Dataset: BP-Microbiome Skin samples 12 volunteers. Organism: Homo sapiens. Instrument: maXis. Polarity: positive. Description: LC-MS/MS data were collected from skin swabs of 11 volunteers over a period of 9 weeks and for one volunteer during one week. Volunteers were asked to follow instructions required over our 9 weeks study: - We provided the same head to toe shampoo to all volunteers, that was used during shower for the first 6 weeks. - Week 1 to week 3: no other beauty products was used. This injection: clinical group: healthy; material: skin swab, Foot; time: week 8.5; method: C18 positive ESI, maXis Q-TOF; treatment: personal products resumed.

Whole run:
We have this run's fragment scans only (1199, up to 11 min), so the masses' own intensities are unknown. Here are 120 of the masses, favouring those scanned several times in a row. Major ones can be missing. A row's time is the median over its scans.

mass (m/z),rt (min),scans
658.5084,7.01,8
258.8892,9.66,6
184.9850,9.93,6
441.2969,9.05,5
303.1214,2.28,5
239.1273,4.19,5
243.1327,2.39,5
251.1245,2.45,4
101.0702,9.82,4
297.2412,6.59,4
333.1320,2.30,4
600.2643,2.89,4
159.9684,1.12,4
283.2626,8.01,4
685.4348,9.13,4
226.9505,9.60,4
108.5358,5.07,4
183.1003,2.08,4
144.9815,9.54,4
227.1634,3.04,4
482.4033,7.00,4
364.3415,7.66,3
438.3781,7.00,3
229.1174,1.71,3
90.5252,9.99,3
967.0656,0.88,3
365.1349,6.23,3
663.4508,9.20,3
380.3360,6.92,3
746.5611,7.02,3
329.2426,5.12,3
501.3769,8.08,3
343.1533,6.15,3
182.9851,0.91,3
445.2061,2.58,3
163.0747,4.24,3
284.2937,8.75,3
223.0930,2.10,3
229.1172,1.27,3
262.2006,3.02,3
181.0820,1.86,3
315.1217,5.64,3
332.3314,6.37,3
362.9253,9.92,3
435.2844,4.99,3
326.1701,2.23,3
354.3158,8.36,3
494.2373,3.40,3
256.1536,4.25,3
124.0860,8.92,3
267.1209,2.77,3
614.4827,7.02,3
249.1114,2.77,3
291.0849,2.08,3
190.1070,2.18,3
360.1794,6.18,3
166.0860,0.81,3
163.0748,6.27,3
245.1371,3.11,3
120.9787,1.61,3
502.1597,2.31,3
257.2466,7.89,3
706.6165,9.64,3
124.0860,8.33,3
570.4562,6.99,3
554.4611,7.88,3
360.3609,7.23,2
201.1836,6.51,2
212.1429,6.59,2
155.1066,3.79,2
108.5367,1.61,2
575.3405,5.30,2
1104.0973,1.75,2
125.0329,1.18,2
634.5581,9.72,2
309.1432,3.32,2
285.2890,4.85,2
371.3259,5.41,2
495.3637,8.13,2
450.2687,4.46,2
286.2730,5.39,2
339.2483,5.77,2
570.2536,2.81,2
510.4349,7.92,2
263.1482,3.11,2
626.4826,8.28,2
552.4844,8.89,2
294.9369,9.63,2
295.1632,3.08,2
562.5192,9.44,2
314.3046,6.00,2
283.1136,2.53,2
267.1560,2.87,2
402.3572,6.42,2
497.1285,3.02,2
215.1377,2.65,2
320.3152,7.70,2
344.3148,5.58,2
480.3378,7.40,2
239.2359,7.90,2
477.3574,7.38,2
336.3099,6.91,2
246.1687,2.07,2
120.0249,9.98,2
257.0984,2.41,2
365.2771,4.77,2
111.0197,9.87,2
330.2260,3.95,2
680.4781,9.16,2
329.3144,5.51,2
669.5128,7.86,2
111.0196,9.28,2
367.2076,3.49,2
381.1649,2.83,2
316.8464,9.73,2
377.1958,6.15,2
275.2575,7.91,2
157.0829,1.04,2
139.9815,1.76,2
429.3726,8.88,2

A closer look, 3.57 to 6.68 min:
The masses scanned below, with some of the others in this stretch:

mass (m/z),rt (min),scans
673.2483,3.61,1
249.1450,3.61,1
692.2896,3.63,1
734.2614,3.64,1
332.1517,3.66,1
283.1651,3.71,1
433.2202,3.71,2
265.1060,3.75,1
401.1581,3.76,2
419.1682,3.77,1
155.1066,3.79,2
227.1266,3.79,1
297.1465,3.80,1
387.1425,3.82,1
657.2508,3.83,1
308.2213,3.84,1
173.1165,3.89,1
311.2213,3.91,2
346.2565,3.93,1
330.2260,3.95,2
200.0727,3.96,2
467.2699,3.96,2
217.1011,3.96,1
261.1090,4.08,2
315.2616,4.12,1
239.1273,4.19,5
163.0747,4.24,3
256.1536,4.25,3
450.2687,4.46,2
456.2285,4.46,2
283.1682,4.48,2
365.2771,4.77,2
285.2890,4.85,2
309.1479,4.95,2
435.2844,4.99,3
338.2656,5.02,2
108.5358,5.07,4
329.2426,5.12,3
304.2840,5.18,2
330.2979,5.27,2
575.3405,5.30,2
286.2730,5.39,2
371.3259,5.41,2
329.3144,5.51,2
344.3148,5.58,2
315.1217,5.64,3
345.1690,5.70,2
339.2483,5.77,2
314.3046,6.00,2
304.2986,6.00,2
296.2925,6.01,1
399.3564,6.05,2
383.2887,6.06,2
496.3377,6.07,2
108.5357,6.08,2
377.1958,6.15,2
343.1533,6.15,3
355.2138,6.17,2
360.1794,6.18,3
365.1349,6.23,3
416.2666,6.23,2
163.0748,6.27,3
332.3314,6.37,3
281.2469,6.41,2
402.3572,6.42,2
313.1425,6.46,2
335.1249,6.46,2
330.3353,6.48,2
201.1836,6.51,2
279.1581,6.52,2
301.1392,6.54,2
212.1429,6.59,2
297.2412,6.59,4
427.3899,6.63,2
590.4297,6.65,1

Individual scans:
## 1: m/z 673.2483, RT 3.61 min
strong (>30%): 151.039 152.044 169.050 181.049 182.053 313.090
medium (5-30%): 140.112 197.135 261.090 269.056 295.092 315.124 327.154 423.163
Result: Ion formula probably C32H42NaO14+. This scan alone may not settle the call. Estimated probability 0.80.
Peak assignments: 327.154 C18H24NaO4+; 315.124 C18H19O5+; 295.092 C16H16NaO4+; 269.056 C17H10NaO2+; 181.049 C9H9O4+; 169.050 C8H9O4+; 151.039 C8H7O3+

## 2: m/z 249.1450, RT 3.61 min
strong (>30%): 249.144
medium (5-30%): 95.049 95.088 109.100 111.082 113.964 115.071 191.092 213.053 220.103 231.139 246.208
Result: Ion formula probably C13H22NaO3+. This ion alone may not settle the call.

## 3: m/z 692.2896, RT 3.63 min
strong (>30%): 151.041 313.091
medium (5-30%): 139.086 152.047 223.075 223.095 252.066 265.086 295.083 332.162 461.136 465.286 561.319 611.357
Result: Ion formula probably C34H46NO14+. Estimated probability 0.58.
Peak assignments: 465.286 C26H41O7+; 313.091 C14H17O8+; 265.086 C17H13O3+; 252.066 C15H10NO3+; 223.095 C12H15O4+; 223.075 C15H11O2+

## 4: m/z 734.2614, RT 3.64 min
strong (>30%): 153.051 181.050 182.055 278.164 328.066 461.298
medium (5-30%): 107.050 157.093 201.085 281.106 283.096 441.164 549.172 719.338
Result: Ion formula probably C35H44NO16+. This scan alone may not settle the call. Estimated probability 0.76.
Peak assignments: 328.066 C13H14NO9+; 283.096 C17H15O4+; 181.050 C9H9O4+; 107.050 C7H7O+

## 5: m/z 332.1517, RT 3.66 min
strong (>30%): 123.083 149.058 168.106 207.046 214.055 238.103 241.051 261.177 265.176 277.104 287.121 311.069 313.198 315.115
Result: Ion formula probably C18H22NO5+. This scan alone may not settle the call. Some main peaks are unassigned, so the spectrum may be mixed.

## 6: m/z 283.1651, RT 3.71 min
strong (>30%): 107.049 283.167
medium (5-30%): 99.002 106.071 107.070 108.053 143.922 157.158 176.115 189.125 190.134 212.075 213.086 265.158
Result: Candidate ion formulas, none certain: C14H23N2O4+ 0.55. Top candidate: [M+H]+ of C14H22N2O4. Under C14H23N2O4+: fragments: 213.086 C9H13N2O4+, 157.158 C10H21O+, 107.070 C4H11O3+, 107.049 C7H7O+.

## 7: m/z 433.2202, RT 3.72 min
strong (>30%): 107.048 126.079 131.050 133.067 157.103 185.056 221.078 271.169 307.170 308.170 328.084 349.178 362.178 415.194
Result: Ion formula probably C24H33O7+. This scan alone may not settle the call. Some main peaks are unassigned, so the spectrum may be mixed.

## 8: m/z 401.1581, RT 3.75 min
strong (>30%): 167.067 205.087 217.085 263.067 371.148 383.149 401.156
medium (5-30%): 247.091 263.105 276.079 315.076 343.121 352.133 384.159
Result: Ion formula probably C22H25O7+. This scan alone may not settle the call.

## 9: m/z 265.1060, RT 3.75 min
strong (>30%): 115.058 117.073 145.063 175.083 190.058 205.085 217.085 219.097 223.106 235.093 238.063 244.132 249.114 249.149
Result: Ion formula probably C14H17O5+. This scan alone may not settle the call. Some main peaks are unassigned, so the spectrum may be mixed.

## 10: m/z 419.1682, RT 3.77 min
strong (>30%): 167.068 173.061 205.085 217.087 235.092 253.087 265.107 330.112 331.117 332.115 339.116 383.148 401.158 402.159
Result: Tentatively syringaresinol, COc1cc(C2OCC3C(c4cc(OC)c(O)c(OC)c4)OCC23)cc(OC)c1O (C22H26O8, [M+H]+).

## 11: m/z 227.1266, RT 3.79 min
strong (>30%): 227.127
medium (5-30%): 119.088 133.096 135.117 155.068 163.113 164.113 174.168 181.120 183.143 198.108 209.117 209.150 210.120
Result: Ion formula probably C12H19O4+.

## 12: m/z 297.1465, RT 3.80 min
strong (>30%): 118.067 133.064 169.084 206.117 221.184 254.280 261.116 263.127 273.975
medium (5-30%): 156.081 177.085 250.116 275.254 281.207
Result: Ion formula probably C19H21O3+. This scan alone may not settle the call. Some main peaks are unassigned, so the spectrum may be mixed.

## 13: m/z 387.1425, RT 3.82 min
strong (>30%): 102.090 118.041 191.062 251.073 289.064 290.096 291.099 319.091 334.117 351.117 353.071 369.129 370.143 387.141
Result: Ion formula probably C21H23O7+. This scan alone may not settle the call. Some main peaks are unassigned, so the spectrum may be mixed.

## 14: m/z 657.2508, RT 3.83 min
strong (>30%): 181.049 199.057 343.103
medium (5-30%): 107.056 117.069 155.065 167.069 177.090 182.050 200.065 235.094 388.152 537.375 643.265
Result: Ion formula probably C34H41O13+. This ion alone may not settle the call.

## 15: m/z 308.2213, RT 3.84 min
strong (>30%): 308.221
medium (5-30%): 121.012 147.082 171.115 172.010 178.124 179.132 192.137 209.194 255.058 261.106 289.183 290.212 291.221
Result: Ion formula C18H30NO3+; adduct and structure open. This scan alone may not settle the call.

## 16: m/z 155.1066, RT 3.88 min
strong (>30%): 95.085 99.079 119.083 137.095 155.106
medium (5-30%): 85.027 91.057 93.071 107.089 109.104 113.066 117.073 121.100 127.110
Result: Ion C9H15O2+, likely [M+H]+ of C9H14O2; structure open. Estimated probability 0.86.
Peak assignments: 155.106 precursor; 137.095 C9H13O+ loss of H2O; 99.079 C6H11O+ loss of C3H4O; 95.085 C7H11+ loss of C2H4O2; 93.071 C7H9+ loss of C2H6O2; 85.027 C4H5O2+ loss of C5H10

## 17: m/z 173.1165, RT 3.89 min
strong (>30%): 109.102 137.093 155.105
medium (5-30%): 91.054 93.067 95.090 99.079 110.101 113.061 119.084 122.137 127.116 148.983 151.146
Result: Ion C9H17O3+, likely [M+H]+ of C9H16O3; structure open. Estimated probability 0.89.
Chance of each structure for C9H16O3 [M+H]+: 4-oxononanoic acid, CCCCCC(=O)CCC(=O)O (0.05); FA 9:1+1O, O=CCCCCCCCC(=O)O (0.05); not listed (0.90)
Peak assignments: 155.105 C9H15O2+ loss of H2O; 119.084 C9H11+ loss of 3 H2O; 113.061 C6H9O2+ loss of C3H8O; 109.102 C8H13+ loss of CH2O2 + H2O; 99.079 C6H11O+ loss of C3H6O2; 91.054 C7H7+

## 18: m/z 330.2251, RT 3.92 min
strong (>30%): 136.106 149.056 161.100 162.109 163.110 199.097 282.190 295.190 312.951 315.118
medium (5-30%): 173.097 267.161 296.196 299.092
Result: Ion formula probably C17H32NO5+. This scan alone may not settle the call. Some main peaks are unassigned, so the spectrum may be mixed.

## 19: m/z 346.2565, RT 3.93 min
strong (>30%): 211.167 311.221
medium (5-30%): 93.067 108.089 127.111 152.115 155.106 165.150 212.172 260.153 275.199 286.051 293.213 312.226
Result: Ion formula probably C18H36NO5+. This scan alone may not settle the call. Some main peaks are unassigned, so the spectrum may be mixed.

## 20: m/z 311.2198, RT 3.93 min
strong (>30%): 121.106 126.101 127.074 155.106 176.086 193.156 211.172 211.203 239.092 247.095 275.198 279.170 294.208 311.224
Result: Ion formula probably C18H31O4+. This scan alone may not settle the call. Some main peaks are unassigned, so the spectrum may be mixed.

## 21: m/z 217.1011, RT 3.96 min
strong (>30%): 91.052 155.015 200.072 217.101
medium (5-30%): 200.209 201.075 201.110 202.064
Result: Ion formula probably C9H17N2O2S+. This ion alone may not settle the call. Some main peaks are unassigned, so the spectrum may be mixed.

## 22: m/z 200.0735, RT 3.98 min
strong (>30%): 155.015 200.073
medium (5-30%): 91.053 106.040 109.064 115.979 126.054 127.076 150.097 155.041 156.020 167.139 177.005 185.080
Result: Ion C9H14NO2S+, likely [M+H]+ of C9H13NO2S; structure open. Estimated probability 0.81.
Chance of each structure for C9H13NO2S [M+H]+: N-Ethyl-o-toluenesulfonamide, CCNS(=O)(=O)c1ccccc1C (0.18); Ethyl tosylamide, CCNS(=O)(=O)c1ccc(C)cc1 (0.14); not listed (0.68)
Peak assignments: 200.073 precursor; 155.015 C7H7O2S+ loss of C2H7N; 127.076 C7H11O2+ loss of C2H3NS; 126.054 C6H8NO2+ loss of C3H6S; 115.979 C3H2NO2S+ loss of C6H12; 109.064 C7H9O+ loss of C2H5NOS; 91.053 C7H7+

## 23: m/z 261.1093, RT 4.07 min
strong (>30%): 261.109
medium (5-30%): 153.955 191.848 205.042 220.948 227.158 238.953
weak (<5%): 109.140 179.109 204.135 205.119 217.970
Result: Ion formula probably C13H18NaO4+. This scan alone may not settle the call.

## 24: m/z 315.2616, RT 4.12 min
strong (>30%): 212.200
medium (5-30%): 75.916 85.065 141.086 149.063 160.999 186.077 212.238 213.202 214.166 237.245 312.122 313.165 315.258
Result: Ion formula C17H35N2O3+; adduct and structure open. This scan alone may not settle the call. Estimated probability 0.94.
Chance of each structure for C17H34N2O3 [M+H]+: 2-[3-(decanoylamino)propyl-dimethylazaniumyl]acetate, CCCCCCCCCC(=O)NCCC[N+](C)(C)CC(=O)[O-] (0.43); not listed (0.57)
Peak assignments: 212.238 C14H30N+; 212.200 C13H26NO+; 85.065 C5H9O+

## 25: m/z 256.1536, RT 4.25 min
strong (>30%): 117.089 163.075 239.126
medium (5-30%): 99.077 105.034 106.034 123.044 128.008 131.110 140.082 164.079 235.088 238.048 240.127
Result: Ion C13H22NO4+, likely [M+NH4]+ of C13H18O4; structure open. Estimated probability 0.89. Class: Benzene and substituted derivatives. This scan alone may not settle the call.
Peak assignments: 239.126 C13H19O4+ loss of NH3; 163.075 C10H11O2+; 123.044 C7H7O2+; 105.034 C7H5O+

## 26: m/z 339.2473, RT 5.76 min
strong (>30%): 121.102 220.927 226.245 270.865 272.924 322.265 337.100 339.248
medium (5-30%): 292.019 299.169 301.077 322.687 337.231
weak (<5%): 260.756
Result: Ion formula probably C18H36NaO4+. This ion alone may not settle the call. Some main peaks are unassigned, so the spectrum may be mixed.

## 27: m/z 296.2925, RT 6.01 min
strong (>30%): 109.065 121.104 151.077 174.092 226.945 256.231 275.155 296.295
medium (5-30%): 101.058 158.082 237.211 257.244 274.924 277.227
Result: Ion formula probably C19H38NO+. This scan alone may not settle the call. Some main peaks are unassigned, so the spectrum may be mixed.

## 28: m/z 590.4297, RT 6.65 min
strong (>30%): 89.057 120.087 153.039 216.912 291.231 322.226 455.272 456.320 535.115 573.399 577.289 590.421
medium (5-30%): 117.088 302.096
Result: Ion formula probably C31H60NO9+. This scan alone may not settle the call. Some main peaks are unassigned, so the spectrum may be mixed.

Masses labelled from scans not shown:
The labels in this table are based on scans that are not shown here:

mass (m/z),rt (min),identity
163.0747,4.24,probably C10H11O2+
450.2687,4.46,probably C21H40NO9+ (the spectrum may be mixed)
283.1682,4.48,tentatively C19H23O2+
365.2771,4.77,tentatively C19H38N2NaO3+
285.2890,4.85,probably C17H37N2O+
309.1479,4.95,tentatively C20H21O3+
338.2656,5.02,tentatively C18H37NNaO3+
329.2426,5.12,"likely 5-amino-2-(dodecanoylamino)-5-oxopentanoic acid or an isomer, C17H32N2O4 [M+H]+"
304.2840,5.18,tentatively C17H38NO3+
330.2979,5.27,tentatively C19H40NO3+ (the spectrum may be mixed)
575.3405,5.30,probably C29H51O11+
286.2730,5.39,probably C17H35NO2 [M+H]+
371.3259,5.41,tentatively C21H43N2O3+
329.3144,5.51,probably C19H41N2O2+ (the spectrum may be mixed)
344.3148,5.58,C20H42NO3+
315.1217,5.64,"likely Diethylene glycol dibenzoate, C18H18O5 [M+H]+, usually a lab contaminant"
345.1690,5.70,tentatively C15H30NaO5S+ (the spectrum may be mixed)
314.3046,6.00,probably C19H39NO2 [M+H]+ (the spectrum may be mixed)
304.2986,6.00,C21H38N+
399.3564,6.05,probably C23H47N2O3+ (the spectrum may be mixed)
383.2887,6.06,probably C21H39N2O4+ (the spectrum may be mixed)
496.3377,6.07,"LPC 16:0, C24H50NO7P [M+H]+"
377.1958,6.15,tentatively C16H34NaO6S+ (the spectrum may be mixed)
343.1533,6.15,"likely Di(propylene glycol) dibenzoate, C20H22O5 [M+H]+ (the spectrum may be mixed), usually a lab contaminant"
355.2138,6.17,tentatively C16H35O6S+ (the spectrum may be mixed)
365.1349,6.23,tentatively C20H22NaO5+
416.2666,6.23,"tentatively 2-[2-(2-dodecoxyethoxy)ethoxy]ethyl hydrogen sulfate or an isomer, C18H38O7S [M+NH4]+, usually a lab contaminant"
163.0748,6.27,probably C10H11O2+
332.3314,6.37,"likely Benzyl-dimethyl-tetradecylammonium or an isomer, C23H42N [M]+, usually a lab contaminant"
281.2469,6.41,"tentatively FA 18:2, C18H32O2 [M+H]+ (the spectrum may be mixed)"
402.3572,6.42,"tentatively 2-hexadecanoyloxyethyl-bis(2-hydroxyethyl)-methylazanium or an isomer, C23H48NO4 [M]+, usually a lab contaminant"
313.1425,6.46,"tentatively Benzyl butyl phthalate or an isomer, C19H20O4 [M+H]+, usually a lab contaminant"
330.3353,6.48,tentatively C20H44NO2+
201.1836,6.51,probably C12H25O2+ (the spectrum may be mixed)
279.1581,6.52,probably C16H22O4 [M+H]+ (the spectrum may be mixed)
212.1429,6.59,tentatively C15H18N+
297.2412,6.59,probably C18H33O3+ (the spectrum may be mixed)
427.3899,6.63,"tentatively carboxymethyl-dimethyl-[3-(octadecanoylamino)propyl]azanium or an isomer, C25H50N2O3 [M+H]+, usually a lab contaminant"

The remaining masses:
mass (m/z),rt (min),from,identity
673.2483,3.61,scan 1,tentatively C32H42NaO14+
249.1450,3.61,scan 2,tentatively C13H22NaO3+
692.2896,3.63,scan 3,tentatively C34H46NO14+
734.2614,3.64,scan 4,tentatively C35H44NO16+
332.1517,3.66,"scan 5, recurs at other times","tentatively C18H22NO5+ (the spectrum may be mixed) (perhaps background, or a peak's tail)"
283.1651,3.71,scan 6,unassigned
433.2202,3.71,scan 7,tentatively C24H33O7+ (the spectrum may be mixed)
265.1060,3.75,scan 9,tentatively C14H17O5+ (the spectrum may be mixed)
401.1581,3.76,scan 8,tentatively C22H25O7+
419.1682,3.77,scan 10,"tentatively syringaresinol, C22H26O8 [M+H]+"
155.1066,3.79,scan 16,probably C9H14O2 [M+H]+
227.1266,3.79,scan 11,tentatively C12H19O4+
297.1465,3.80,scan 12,tentatively C19H21O3+ (the spectrum may be mixed)
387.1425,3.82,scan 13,tentatively C21H23O7+ (the spectrum may be mixed)
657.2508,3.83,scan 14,tentatively C34H41O13+
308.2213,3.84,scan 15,probably C18H30NO3+
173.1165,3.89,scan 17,probably C9H16O3 [M+H]+
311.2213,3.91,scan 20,tentatively C18H31O4+ (the spectrum may be mixed)
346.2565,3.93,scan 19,tentatively C18H36NO5+ (the spectrum may be mixed)
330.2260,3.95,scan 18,tentatively C17H32NO5+ (the spectrum may be mixed)
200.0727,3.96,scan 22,probably C9H13NO2S [M+H]+
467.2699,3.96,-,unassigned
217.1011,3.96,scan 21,tentatively C9H17N2O2S+ (the spectrum may be mixed)
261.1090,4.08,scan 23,tentatively C13H18NaO4+
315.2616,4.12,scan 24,probably C17H35N2O3+
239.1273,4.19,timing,probably [M+H]+ of the molecule that gives 256.1536 (C13H18O4)
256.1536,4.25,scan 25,probably C13H18O4 [M+NH4]+
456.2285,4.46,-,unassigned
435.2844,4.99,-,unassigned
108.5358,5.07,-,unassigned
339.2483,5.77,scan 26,tentatively C18H36NaO4+ (the spectrum may be mixed)
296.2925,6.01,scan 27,tentatively C19H38NO+ (the spectrum may be mixed)
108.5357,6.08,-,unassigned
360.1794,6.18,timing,"probably [M+NH4]+ of the molecule that gives 343.1533 (likely Di(propylene glycol) dibenzoate), usually a lab contaminant"
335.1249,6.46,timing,"probably [M+Na]+ of the molecule that gives 313.1425 (tentatively Benzyl butyl phthalate or an isomer), usually a lab contaminant"
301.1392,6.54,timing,probably [M+Na]+ of the molecule that gives 279.1581 (C16H22O4)
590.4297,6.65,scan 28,tentatively C31H60NO9+ (the spectrum may be mixed)

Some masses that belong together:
- At 4.25 min, 2 masses probably come from one molecule, C13H18O4: 256.1536 [M+NH4]+ and 239.1273 [M+H]+.
- At 6.15 min, 2 masses probably come from one molecule, likely Di(propylene glycol) dibenzoate (C20H22O5), usually a lab contaminant: 343.1533 [M+H]+ and 360.1794 [M+NH4]+.
- At 6.46 min, 2 masses probably come from one molecule, tentatively Benzyl butyl phthalate or an isomer (C19H20O4), usually a lab contaminant: 313.1425 [M+H]+ and 335.1249 [M+Na]+.
- At 6.52 min, 2 masses probably come from one molecule, C16H22O4: 279.1581 [M+H]+ and 301.1392 [M+Na]+.